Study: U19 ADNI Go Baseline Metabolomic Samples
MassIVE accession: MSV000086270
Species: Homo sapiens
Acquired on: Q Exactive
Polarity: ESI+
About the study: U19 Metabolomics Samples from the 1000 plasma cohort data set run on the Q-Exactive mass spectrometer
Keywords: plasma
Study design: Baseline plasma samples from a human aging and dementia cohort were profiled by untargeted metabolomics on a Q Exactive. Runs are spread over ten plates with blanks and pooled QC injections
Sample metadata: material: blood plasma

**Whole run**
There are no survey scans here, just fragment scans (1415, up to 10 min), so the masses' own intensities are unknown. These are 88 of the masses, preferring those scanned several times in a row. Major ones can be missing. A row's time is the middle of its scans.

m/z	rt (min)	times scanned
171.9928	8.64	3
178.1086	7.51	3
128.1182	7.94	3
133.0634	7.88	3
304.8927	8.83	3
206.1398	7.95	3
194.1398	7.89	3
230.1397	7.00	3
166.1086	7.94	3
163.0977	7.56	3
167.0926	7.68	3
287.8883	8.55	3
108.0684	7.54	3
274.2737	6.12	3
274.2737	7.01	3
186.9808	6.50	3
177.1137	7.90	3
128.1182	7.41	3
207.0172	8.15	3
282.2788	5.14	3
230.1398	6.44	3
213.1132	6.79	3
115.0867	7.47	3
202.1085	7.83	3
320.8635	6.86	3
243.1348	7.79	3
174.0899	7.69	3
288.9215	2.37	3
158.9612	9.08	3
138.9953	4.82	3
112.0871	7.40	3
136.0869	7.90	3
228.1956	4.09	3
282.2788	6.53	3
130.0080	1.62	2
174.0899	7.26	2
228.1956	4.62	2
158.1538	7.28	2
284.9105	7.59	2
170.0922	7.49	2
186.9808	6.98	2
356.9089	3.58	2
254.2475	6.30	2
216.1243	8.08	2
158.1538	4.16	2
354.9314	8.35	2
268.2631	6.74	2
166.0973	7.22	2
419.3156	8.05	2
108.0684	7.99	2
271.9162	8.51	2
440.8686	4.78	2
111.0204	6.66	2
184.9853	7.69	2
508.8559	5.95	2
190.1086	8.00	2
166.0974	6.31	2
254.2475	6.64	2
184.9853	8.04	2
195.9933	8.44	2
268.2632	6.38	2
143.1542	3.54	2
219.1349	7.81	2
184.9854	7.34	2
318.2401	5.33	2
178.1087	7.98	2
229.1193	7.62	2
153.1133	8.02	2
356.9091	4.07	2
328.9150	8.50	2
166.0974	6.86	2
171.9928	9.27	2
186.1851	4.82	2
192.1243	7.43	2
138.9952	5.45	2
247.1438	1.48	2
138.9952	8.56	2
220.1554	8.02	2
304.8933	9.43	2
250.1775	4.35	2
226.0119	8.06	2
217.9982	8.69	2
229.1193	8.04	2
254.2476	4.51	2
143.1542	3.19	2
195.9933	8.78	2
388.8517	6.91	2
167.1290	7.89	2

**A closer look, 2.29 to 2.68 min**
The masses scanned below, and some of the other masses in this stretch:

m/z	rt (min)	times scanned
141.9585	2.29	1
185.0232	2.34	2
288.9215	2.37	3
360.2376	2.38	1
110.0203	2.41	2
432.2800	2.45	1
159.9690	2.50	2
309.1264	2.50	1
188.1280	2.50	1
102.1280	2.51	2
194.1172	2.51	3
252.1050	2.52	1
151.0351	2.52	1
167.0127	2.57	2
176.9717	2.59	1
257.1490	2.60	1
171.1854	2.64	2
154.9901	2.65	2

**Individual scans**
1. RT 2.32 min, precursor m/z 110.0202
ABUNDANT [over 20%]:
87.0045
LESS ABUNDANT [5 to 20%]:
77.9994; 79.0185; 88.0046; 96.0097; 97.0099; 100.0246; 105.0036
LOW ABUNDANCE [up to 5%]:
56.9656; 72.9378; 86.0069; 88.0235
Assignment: Likely inorganic or metal-containing ion. Confidence 0.91.

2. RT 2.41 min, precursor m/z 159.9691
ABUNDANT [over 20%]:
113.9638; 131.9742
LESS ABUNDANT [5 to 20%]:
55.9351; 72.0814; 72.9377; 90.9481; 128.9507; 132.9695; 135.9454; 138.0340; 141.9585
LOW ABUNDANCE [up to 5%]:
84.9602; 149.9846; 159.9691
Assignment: Likely inorganic or metal-containing ion. Confidence 0.80.

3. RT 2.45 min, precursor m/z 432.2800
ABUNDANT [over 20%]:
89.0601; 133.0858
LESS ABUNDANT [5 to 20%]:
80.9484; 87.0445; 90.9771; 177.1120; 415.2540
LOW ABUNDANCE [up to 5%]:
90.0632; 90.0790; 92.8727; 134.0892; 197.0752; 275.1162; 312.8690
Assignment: Likely Nonaethylene glycol, OCCOCCOCCOCCOCCOCCOCCOCCOCCO (C18H38O10, [M+NH4]+). Confidence 0.86.
Candidates for C18H38O10 [M+NH4]+, with the chance of each: Nonaethylene glycol, OCCOCCOCCOCCOCCOCCOCCOCCOCCO, p=86% | something else, p=14%
Assigned peaks: m/z 87.0445 C4H7O2+ | m/z 89.0601 C4H9O2+ (piece *CCOCCO) | m/z 133.0858 C6H13O3+ (piece *CCOCCOCCO) | m/z 177.1120 C8H17O4+ (piece *CCOCCOCCOCCO) | m/z 415.2540 C18H39O10+ (NH3 lost)

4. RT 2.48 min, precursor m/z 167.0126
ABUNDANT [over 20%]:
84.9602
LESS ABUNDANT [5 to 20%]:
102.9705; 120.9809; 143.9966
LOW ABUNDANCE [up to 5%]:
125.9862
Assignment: Likely inorganic or metal-containing ion. Confidence 0.80.

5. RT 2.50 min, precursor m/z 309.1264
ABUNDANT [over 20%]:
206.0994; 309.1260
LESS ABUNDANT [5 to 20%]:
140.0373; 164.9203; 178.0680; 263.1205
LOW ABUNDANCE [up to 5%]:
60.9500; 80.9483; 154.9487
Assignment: Ion formula probably C15H21N2O3S+. Confidence 0.68.
Assigned peaks: m/z 140.0373 C3H10NO3S+ | m/z 178.0680 C10H12NS+ | m/z 206.0994 C12H16NS+ | m/z 263.1205 C14H19N2OS+ (CH2O2 lost) | m/z 309.1260 C15H21N2O3S+ precursor

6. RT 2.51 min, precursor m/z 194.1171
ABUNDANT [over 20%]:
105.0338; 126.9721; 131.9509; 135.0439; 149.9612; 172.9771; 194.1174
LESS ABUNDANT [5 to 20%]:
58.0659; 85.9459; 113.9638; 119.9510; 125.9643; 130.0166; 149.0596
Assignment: Ion formula probably C11H16NO2+. This scan alone may not settle the call.

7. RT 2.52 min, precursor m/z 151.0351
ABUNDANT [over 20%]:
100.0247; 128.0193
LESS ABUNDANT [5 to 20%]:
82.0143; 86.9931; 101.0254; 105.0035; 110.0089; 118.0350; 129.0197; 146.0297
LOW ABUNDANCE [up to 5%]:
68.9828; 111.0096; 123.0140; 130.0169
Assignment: Probably not a sample metabolite as such: magnesium adduct ion, MgC5H7N2O2+. Confidence 0.79.

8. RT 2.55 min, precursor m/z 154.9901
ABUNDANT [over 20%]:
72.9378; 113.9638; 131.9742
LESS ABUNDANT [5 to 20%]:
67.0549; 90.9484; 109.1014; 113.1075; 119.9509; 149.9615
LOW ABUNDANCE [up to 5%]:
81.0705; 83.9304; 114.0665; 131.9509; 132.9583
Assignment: Probably not a sample metabolite as such: iron adduct ion, FeC4H7N2O+. Confidence 0.94.

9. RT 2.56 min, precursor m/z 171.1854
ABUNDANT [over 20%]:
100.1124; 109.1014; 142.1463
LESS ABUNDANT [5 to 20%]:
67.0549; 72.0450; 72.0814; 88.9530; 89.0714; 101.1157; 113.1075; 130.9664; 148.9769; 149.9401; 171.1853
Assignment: C10H23N2+; most likely C10H22N2 as [M+H]+. No structure assigned. Confidence 0.85.
Assigned peaks: m/z 67.0549 C5H7+ | m/z 72.0814 C4H10N+ (C6H13N lost) | m/z 100.1124 C6H14N+ (C4H9N lost) | m/z 113.1075 C6H13N2+ (C4H10 lost) | m/z 171.1853 C10H23N2+ precursor

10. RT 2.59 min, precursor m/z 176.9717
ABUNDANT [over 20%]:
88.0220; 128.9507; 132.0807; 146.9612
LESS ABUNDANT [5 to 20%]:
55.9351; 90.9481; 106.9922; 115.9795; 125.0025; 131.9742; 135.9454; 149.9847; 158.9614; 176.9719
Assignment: Probably not a sample metabolite as such: iron adduct ion, FeC3H7NO4+. Confidence 0.81.

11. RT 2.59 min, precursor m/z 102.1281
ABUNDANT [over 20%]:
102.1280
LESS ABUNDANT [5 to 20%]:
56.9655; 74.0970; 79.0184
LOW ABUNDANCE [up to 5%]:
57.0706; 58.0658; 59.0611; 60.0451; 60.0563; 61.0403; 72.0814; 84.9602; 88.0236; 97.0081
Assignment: Tentatively Triethylamine, CCN(CC)CC (C6H15N, [M+H]+).

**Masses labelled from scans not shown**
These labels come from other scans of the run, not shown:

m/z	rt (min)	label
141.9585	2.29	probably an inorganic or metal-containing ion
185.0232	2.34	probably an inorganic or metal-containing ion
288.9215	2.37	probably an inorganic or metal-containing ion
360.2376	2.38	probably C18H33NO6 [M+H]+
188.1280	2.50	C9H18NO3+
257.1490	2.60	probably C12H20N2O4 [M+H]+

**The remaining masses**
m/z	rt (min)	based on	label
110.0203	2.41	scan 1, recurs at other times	probably an inorganic or metal-containing ion (perhaps background, or a peak's tail)
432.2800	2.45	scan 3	likely Nonaethylene glycol, C18H38O10 [M+NH4]+, usually a lab contaminant
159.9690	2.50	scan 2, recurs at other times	probably an inorganic or metal-containing ion (perhaps background, or a peak's tail)
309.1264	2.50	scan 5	tentatively C15H21N2O3S+
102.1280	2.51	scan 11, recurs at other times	tentatively Triethylamine, C6H15N [M+H]+, usually a lab contaminant (perhaps background, or a peak's tail)
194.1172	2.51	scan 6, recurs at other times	tentatively C11H16NO2+ (perhaps background, or a peak's tail)
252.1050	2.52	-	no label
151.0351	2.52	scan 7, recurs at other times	probably a magnesium adduct ion (perhaps background, or a peak's tail)
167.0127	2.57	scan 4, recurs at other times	probably an inorganic or metal-containing ion (perhaps background, or a peak's tail)
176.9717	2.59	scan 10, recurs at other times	probably an iron adduct ion (perhaps background, or a peak's tail)
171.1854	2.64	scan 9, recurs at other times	probably C10H22N2 [M+H]+ (perhaps background, or a peak's tail)
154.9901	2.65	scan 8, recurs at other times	probably an iron adduct ion (perhaps background, or a peak's tail)